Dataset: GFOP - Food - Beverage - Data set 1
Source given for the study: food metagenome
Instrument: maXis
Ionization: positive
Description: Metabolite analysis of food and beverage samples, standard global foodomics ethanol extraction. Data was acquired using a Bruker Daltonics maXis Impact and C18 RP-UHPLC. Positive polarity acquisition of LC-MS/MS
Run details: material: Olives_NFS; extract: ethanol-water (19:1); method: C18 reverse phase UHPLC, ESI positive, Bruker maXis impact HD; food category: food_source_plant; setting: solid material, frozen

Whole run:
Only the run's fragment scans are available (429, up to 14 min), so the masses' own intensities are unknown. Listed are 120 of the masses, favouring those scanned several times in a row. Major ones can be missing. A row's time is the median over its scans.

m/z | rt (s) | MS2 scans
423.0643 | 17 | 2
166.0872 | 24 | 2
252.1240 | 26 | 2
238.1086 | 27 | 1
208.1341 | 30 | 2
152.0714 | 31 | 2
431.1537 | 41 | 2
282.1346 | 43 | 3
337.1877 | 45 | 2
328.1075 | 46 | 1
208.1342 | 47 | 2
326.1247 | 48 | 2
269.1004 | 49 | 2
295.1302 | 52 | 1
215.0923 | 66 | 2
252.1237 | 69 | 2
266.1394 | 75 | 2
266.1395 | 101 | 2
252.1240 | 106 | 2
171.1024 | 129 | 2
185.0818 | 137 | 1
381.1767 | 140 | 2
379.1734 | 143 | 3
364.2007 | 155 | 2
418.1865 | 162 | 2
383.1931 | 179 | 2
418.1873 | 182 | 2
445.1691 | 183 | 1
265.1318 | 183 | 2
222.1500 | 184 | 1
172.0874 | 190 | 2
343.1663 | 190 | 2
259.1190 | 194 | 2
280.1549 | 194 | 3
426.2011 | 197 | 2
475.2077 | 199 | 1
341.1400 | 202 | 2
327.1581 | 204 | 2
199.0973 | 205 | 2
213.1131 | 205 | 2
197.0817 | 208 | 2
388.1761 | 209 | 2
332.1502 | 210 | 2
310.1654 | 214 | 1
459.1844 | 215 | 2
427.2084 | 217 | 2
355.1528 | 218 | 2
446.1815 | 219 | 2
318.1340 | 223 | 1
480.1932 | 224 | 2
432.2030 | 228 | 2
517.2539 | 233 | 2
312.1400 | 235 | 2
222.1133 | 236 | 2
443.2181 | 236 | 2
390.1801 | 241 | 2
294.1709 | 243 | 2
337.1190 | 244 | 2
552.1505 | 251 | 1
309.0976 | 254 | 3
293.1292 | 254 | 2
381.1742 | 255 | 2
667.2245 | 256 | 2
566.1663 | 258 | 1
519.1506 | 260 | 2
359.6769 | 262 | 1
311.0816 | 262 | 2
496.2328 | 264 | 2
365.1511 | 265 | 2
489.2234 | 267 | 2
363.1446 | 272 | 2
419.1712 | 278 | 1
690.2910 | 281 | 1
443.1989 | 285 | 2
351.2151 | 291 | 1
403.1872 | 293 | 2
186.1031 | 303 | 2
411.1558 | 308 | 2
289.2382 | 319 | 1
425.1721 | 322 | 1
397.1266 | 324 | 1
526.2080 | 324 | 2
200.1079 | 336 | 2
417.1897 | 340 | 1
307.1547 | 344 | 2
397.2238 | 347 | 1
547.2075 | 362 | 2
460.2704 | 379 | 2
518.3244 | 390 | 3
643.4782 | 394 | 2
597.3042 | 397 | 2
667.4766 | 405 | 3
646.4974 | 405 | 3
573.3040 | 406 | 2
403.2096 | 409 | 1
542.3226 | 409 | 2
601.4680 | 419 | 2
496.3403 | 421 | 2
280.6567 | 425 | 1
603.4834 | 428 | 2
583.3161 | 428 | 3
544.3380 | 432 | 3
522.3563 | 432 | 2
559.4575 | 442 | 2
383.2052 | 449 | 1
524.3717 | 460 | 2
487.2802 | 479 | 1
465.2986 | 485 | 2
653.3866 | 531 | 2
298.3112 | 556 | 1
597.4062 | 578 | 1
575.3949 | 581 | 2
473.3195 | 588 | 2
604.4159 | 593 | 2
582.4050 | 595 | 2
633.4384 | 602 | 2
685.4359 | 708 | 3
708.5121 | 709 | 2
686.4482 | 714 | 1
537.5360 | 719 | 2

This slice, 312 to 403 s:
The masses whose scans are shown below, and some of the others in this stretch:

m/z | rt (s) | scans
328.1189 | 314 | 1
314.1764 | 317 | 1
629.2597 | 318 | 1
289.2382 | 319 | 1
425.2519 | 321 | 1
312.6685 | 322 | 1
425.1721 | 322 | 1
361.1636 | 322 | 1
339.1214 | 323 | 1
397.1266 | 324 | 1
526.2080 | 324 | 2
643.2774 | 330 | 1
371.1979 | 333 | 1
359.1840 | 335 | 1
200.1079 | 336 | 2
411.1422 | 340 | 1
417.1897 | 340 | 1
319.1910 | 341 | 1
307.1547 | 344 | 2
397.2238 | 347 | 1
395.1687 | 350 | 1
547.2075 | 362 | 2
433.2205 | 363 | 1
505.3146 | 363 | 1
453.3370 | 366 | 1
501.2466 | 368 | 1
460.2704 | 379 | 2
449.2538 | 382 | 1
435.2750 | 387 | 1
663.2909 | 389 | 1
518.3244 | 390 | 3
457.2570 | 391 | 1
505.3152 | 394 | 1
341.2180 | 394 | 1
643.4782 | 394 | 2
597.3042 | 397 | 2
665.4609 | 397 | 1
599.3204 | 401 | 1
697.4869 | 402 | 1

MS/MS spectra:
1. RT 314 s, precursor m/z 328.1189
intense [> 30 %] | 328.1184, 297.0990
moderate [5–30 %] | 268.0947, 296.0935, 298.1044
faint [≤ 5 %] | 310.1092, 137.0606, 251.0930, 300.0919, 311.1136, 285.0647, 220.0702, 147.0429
Neutral losses: H2O to 310.1092, CH4O to 296.0935.

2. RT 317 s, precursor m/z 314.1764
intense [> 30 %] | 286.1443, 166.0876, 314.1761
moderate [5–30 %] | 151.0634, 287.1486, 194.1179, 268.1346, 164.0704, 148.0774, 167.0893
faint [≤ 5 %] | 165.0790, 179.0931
The ion is C19H24NO3+. Confidence 0.93.
Peak assignments: 148.0774 = C9H10NO+ | 151.0634 = C8H9NO2+• | 166.0876 = C9H12NO2+ | 194.1179 = C11H16NO2+ | 268.1346 = C17H18NO2+ (loss of C2H6O) | 286.1443 = C17H20NO3+ (loss of C2H4) | 314.1761 = precursor

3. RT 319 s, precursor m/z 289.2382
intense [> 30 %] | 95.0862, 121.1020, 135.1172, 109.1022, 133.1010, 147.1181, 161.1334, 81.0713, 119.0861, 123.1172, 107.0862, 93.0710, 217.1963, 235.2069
Likely formula C16H32O4 ([M+H]+, ion C16H33O4+). Confidence 1.00.
Possible structures for C16H32O4 [M+H]+ (probability): 9,16-dihydroxy-palmitic acid, O=C(O)CCCCCCCC(O)CCCCCCCO 0.06 | 10,16-dihydroxyhexadecanoic acid, O=C(O)CCCCCCCCC(O)CCCCCCO 0.05 | 8,16-dihydroxyhexadecanoic acid, O=C(O)CCCCCCC(O)CCCCCCCCO 0.04 | none of these 0.85
Peak assignments: 81.0713 = C6H9+ | 93.0710 = C7H9+ | 95.0862 = C7H11+ | 107.0862 = C8H11+ | 109.1022 = C8H13+ | 119.0861 = C9H11+ | 121.1020 = C9H13+ | 123.1172 = C9H15+ | 133.1010 = C10H13+ | 135.1172 = C10H15+ | 147.1181 = C11H15+ | 217.1963 = C16H25+ | 235.2069 = C16H27O+ (loss of 3 H2O)

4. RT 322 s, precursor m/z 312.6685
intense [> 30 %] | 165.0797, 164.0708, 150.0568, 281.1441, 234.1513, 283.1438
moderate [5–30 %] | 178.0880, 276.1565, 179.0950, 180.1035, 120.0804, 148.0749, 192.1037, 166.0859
Unassigned.

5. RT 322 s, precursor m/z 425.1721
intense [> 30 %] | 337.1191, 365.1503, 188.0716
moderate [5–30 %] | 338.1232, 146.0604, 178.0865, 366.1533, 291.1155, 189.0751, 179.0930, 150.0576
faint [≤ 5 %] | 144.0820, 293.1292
Ion formula probably C23H25N2O6+. Confidence 0.83.
Peak assignments: 144.0820 = C10H10N+ | 146.0604 = C9H8NO+ | 178.0865 = C10H12NO2+ | 179.0930 = C7H15O5+ | 188.0716 = C11H10NO2+ | 291.1155 = C18H15N2O2+ | 293.1292 = C18H17N2O2+ | 337.1191 = C19H17N2O4+ (loss of C4H8O2) | 365.1503 = C21H21N2O4+ (loss of C2H4O2)

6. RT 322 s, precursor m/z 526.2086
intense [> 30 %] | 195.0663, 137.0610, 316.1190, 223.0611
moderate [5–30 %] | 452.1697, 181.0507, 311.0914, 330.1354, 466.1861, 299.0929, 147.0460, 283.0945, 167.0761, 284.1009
Ion formula probably C28H32NO9+. Confidence 0.57.
Peak assignments: 181.0507 = C9H9O4+ | 195.0663 = C10H11O4+ | 223.0611 = C11H11O5+ | 299.0929 = C17H15O5+ | 316.1190 = C17H18NO5+ | 330.1354 = C18H20NO5+

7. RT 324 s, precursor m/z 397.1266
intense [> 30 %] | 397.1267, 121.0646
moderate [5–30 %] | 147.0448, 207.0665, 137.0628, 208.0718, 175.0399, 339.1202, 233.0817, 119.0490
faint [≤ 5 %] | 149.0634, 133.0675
Ion formula probably C20H22NaO7+. Confidence 0.51.
Peak assignments: 119.0490 = C8H7O+ | 121.0646 = C8H9O+ | 147.0448 = C9H7O2+ | 175.0399 = C10H7O3+ | 207.0665 = C11H11O4+ | 233.0817 = C13H13O4+ | 397.1267 = precursor

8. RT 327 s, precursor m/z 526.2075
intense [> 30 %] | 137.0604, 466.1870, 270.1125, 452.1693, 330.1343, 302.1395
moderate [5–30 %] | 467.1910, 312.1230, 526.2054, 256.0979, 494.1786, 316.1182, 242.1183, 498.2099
Neutral losses: C2H4O2 to 466.1870.

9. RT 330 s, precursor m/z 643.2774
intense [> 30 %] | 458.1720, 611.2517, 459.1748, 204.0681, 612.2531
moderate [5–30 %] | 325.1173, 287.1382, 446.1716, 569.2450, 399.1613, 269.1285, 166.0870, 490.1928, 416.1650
Tentative: Ep-PxB-6 (C35H38N4O8, [M+H]+), C=CC1=C(C)C(=Cc2[nH]c(C3c4[nH]c(Cc5[nH]c(C=O)c(C)c5CCO)c(C)c4C(=O)C3C(=O)OC)c(CCC(=O)O)c2C)NC1=O, or a close isomer.
Peak assignments: 166.0870 = C9H12NO2+ | 269.1285 = C13H19NO5+• | 287.1382 = C13H21NO6+• | 399.1613 = C26H23O4+ | 458.1720 = C26H24N3O5+ | 490.1928 = C31H26N2O4+• | 611.2517 = C34H35N4O7+ (loss of CH4O)

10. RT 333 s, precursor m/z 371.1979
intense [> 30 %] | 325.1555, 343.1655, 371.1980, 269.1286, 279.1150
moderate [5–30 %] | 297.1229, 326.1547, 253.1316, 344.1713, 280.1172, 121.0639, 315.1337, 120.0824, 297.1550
Ion formula probably C21H27N2O4+. Confidence 0.80.
Peak assignments: 120.0824 = C8H10N+ | 253.1316 = C13H19NO4+• | 325.1555 = C19H21N2O3+ (loss of C2H6O) | 326.1547 = C20H22O4+• | 343.1655 = C19H23N2O4+ (loss of C2H4) | 371.1980 = precursor

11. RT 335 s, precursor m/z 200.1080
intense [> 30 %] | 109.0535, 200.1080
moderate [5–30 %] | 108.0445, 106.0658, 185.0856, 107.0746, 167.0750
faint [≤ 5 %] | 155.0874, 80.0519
Likely formula C13H13NO ([M+H]+, ion C13H14NO+). Confidence 0.88. Class: Benzene and substituted derivatives. This scan alone may not settle the call.
Peak assignments: 106.0658 = C7H8N+ (loss of C6H6O) | 108.0445 = C6H6NO+ (loss of C7H8) | 109.0535 = C6H7NO+• | 200.1080 = precursor

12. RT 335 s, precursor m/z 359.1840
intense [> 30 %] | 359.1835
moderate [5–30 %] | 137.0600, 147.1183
Ion formula probably C19H28NaO5+. Another ion of the same compound would help confirm this. Confidence 0.88.
Peak assignments: 147.1183 = C11H15+ | 359.1835 = precursor

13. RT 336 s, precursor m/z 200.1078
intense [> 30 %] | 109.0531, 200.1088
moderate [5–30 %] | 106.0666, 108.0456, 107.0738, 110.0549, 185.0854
[M+H]+ of C13H13NO; a weak lead is 3-(4-methylanilino)phenol, Cc1ccc(Nc2cccc(O)c2)cc1 or something close to it. Confidence 0.50. Class: Benzene and substituted derivatives.
Peak assignments: 106.0666 = C7H8N+ (loss of C6H6O) | 107.0738 = C7H9N+• | 108.0456 = C6H6NO+ (loss of C7H8) | 109.0531 = C6H7NO+• | 200.1088 = precursor

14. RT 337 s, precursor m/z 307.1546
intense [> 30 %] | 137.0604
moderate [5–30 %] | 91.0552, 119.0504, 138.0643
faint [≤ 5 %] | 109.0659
Likely formula C17H22O5 ([M+H]+, ion C17H23O5+). Confidence 0.82. Class: Phenols.
Peak assignments: 91.0552 = C7H7+ | 109.0659 = C7H9O+ | 119.0504 = C8H7O+

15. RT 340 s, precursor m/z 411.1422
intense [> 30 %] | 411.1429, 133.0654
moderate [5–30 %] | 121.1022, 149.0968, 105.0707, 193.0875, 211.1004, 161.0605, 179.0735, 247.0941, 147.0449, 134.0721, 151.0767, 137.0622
Ion formula probably C18H28KO8+. Another ion of the same compound would help confirm this. Confidence 0.62.
Peak assignments: 105.0707 = C8H9+ | 121.1022 = C9H13+ | 133.0654 = C9H9O+ | 147.0449 = C9H7O2+ | 149.0968 = C10H13O+ | 151.0767 = C9H11O2+ | 161.0605 = C10H9O2+ | 193.0875 = C11H13O3+ | 411.1429 = precursor

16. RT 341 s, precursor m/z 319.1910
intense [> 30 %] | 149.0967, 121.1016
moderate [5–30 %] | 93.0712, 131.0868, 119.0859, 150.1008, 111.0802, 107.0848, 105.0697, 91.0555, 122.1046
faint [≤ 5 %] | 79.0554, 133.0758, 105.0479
Likely formula C19H26O4 ([M+H]+, ion C19H27O4+). Confidence 0.84.
Peak assignments: 79.0554 = C6H7+ | 91.0555 = C7H7+ | 93.0712 = C7H9+ | 105.0697 = C8H9+ | 111.0802 = C7H11O+ | 119.0859 = C9H11+ | 121.1016 = C9H13+ | 131.0868 = C10H11+ | 149.0967 = C10H13O+

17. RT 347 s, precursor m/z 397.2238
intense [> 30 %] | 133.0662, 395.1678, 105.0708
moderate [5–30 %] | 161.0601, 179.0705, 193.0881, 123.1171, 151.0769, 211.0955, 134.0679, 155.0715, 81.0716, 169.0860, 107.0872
Ion formula probably C21H33O7+. Confidence 0.61. Class: Prenol lipids.
Peak assignments: 105.0708 = C8H9+ | 123.1171 = C9H15+ | 133.0662 = C9H9O+ | 151.0769 = C9H11O2+ | 155.0715 = C8H11O3+ | 161.0601 = C10H9O2+ | 169.0860 = C9H13O3+ | 179.0705 = C10H11O3+

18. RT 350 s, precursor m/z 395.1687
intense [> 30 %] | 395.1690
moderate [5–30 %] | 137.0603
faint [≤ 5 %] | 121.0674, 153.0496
Ion formula probably C18H28NaO8+. Confidence 0.62.

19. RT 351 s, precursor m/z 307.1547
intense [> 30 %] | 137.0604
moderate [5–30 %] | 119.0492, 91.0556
Likely formula C17H22O5 ([M+H]+, ion C17H23O5+). Confidence 0.82. Class: Phenols.
Peak assignments: 91.0556 = C7H7+ | 119.0492 = C8H7O+

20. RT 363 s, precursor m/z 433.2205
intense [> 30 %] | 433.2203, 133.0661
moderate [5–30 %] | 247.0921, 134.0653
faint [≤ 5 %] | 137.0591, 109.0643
Ion formula probably C22H34NaO7+. Confidence 0.89.
Possible structures for C22H34O7 [M+Na]+ (probability): CCCCCC(CC(OC(C)=O)C(CO)Cc1ccc(O)c(OC)c1)OC(C)=O 0.37 | none of these 0.63
Peak assignments: 133.0661 = C9H9O+ | 433.2203 = precursor

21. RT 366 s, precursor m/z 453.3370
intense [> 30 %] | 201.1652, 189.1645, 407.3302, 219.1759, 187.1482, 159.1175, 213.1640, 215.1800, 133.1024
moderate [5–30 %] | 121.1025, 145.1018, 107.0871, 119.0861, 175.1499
The ion is C30H45O3+. Confidence 1.00. Class: Prenol lipids.
Peak assignments: 107.0871 = C8H11+ | 119.0861 = C9H11+ | 121.1025 = C9H13+ | 133.1024 = C10H13+ | 145.1018 = C11H13+ | 159.1175 = C12H15+ | 175.1499 = C13H19+ | 187.1482 = C14H19+ | 189.1645 = C14H21+ | 201.1652 = C15H21+ | 213.1640 = C16H21+ | 215.1800 = C16H23+ | 219.1759 = C15H23O+

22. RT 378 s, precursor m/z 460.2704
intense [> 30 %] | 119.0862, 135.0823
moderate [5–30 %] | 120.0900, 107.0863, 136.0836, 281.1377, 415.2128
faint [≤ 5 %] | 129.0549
Small ions: 119.0862 C9H11+, 107.0863 C8H11+.

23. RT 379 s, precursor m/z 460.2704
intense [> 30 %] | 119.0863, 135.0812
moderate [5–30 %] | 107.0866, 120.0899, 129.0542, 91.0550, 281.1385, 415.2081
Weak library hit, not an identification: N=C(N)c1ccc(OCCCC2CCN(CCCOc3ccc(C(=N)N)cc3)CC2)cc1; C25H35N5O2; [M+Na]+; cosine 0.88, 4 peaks. Small ions: 135.0812 C9H11O+, 119.0863 C9H11+, 107.0866 C8H11+, 91.0550 C7H7+.

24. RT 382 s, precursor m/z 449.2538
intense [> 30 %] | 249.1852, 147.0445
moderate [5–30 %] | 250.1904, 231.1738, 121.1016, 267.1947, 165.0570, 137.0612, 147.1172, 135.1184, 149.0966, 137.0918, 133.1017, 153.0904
Likely formula C25H36O7 ([M+H]+, ion C25H37O7+). Confidence 0.83.
Peak assignments: 121.1016 = C9H13+ | 133.1017 = C10H13+ | 135.1184 = C10H15+ | 147.0445 = C9H7O2+ | 147.1172 = C11H15+ | 149.0966 = C10H13O+ | 249.1852 = C16H25O2+

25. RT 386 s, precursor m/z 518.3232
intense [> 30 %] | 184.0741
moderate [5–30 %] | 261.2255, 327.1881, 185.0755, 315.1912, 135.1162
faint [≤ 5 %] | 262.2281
A weak lead: LPC 18:3, C26H48NO7P, [M+H]+. This scan alone may not settle the call. Confidence 0.60.
Peak assignments: 184.0741 = C5H15NO4P+

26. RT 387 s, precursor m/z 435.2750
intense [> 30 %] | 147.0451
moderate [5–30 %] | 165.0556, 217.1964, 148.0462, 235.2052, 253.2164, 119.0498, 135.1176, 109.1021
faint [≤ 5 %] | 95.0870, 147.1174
Likely formula C25H38O6 ([M+H]+, ion C25H39O6+). Confidence 0.99.
Peak assignments: 95.0870 = C7H11+ | 109.1021 = C8H13+ | 119.0498 = C8H7O+ | 135.1176 = C10H15+ | 147.0451 = C9H7O2+ | 147.1174 = C11H15+ | 165.0556 = C9H9O3+ | 217.1964 = C16H25+ | 253.2164 = C16H29O2+

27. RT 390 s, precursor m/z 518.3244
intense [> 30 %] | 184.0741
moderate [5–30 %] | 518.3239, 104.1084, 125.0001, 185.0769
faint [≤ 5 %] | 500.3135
lysophosphatidylcholine; LPC 18:3; C26H48NO7P; [M+H]+. Double-bond position and branching are not determined.
Peak assignments: 104.1084 = C5H14NO+ | 125.0001 = C2H6O4P+ | 184.0741 = C5H15NO4P+ | 518.3239 = precursor

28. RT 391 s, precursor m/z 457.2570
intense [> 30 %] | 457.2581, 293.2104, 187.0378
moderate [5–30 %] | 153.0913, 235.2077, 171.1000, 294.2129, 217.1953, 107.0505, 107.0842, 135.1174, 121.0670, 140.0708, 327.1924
Comes out with scan 26, and the two masses fit one molecule, C25H38O6, as [M+H]+ there and [M+Na]+ here. That would make the ion C25H38NaO6+.
Peak assignments: 107.0505 = C7H7O+ | 135.1174 = C10H15+ | 153.0913 = C9H13O2+ | 171.1000 = C7H16NaO3+ | 187.0378 = C9H8NaO3+ | 217.1953 = C16H25+ | 235.2077 = C16H27O+ | 293.2104 = C16H30NaO3+ | 457.2581 = precursor

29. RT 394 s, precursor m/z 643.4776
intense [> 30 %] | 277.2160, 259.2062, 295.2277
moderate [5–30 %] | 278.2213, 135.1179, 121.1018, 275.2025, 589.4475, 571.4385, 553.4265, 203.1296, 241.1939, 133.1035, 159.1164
Likely formula C36H66O9 ([M+H]+, ion C36H67O9+). Confidence 0.71.
Peak assignments: 121.1018 = C9H13+ | 135.1179 = C10H15+ | 203.1296 = C10H19O4+ | 259.2062 = C18H27O+ | 275.2025 = C18H27O2+ | 295.2277 = C18H31O3+ | 553.4265 = C36H57O4+ | 571.4385 = C36H59O5+ | 589.4475 = C36H61O6+ (loss of 3 H2O)

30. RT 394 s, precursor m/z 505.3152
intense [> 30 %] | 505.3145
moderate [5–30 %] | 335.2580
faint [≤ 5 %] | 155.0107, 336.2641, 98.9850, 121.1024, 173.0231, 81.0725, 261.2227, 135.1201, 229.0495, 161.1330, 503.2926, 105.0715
Ion formula probably C27H46NaO7+. Confidence 0.80.
Peak assignments: 121.1024 = C9H13+ | 161.1330 = C12H17+ | 261.2227 = C18H29O+ | 335.2580 = C19H36NaO3+ | 505.3145 = precursor

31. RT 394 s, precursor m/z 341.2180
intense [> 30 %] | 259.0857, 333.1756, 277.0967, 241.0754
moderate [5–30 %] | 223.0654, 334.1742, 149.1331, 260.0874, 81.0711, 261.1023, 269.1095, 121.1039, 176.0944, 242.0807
Small ions: 81.0711 C6H9+.

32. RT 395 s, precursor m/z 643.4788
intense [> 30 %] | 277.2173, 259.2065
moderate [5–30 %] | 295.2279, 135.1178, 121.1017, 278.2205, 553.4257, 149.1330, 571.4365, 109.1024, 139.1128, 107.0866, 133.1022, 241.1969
Likely formula C36H66O9 ([M+H]+, ion C36H67O9+). Confidence 0.71.
Peak assignments: 107.0866 = C8H11+ | 109.1024 = C8H13+ | 121.1017 = C9H13+ | 133.1022 = C10H13+ | 135.1178 = C10H15+ | 139.1128 = C9H15O+ | 149.1330 = C11H17+ | 241.1969 = C18H25+ | 259.2065 = C18H27O+ | 277.2173 = C18H29O2+ | 295.2279 = C18H31O3+ | 553.4257 = C36H57O4+ | 571.4365 = C36H59O5+

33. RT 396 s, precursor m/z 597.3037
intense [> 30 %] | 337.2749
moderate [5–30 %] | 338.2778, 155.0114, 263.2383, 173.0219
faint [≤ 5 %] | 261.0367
A weak lead: LPI 18:2, C27H49O12P, [M+H]+. Confidence 0.67.
Peak assignments: 155.0114 = C3H8O5P+ | 173.0219 = C3H10O6P+ | 263.2383 = C18H31O+ | 337.2749 = C21H37O3+

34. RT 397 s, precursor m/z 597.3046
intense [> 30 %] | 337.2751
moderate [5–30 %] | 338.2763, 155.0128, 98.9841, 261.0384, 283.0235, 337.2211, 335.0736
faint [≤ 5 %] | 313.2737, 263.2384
A weak lead: LPI 18:2, C27H49O12P, [M+H]+. Confidence 0.65.
Peak assignments: 98.9841 = H4O4P+ | 261.0384 = C6H14O9P+ | 263.2384 = C18H31O+ | 283.0235 = C8H12O9P+ | 337.2751 = C21H37O3+

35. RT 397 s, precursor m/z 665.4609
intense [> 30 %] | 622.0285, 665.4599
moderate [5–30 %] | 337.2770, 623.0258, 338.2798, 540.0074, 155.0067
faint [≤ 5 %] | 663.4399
Appears at about the same time as scan 29, and the two masses fit one molecule, C36H66O9, as [M+H]+ there and [M+Na]+ here. That would make the ion C36H66NaO9+.

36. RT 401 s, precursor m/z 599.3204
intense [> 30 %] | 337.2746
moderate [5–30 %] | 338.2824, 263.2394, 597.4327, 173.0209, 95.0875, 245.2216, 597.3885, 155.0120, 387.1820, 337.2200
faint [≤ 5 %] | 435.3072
Ion formula probably C27H52O12P+. Another ion of the same compound would help confirm this. Confidence 0.87.
Peak assignments: 155.0120 = C3H8O5P+ | 263.2394 = C18H31O+ | 337.2746 = C21H37O3+ | 387.1820 = C15H32O9P+

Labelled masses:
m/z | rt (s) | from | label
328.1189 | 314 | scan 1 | unlabelled
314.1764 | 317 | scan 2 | C19H24NO3+
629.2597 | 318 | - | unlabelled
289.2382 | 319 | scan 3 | probably C16H32O4 [M+H]+
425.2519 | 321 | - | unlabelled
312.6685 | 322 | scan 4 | unlabelled
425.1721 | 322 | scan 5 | tentatively C23H25N2O6+
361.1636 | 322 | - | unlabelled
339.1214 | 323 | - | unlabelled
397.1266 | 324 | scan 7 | tentatively C20H22NaO7+
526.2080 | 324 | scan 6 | tentatively C28H32NO9+
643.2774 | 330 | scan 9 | tentatively Ep-PxB-6 or an isomer, C35H38N4O8 [M+H]+
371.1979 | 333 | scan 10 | tentatively C21H27N2O4+
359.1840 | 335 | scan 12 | tentatively C19H28NaO5+
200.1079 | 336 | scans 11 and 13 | tentatively 3-(4-methylanilino)phenol or an isomer, C13H13NO [M+H]+
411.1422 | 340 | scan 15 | tentatively C18H28KO8+
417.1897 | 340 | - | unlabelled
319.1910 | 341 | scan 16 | probably C19H26O4 [M+H]+
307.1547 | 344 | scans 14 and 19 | probably C17H22O5 [M+H]+
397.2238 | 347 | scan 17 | tentatively C21H33O7+
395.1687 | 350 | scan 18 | tentatively C18H28NaO8+
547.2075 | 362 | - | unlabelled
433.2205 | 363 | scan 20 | tentatively C22H34NaO7+
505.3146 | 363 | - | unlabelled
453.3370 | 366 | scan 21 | C30H45O3+
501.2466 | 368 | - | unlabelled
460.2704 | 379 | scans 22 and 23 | unlabelled
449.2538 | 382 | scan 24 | probably C25H36O7 [M+H]+
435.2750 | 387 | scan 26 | probably C25H38O6 [M+H]+
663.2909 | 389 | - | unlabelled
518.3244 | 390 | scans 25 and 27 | LPC 18:3, C26H48NO7P [M+H]+
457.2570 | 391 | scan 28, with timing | probably [M+Na]+ of the molecule that gives 435.2750 (C25H38O6)
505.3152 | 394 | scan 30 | tentatively C27H46NaO7+
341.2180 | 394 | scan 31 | unlabelled
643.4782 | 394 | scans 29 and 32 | probably C36H66O9 [M+H]+
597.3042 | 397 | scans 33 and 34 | tentatively LPI 18:2, C27H49O12P [M+H]+
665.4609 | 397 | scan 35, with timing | probably [M+Na]+ of the molecule that gives 643.4782 (C36H66O9)
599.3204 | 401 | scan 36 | tentatively C27H52O12P+
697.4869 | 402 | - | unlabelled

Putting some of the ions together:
- At 387 s, 2 masses probably come from one molecule, C25H38O6: 435.2750 [M+H]+ and 457.2570 [M+Na]+.
- At 394 s, 2 masses probably come from one molecule, C36H66O9: 643.4782 [M+H]+ and 665.4609 [M+Na]+.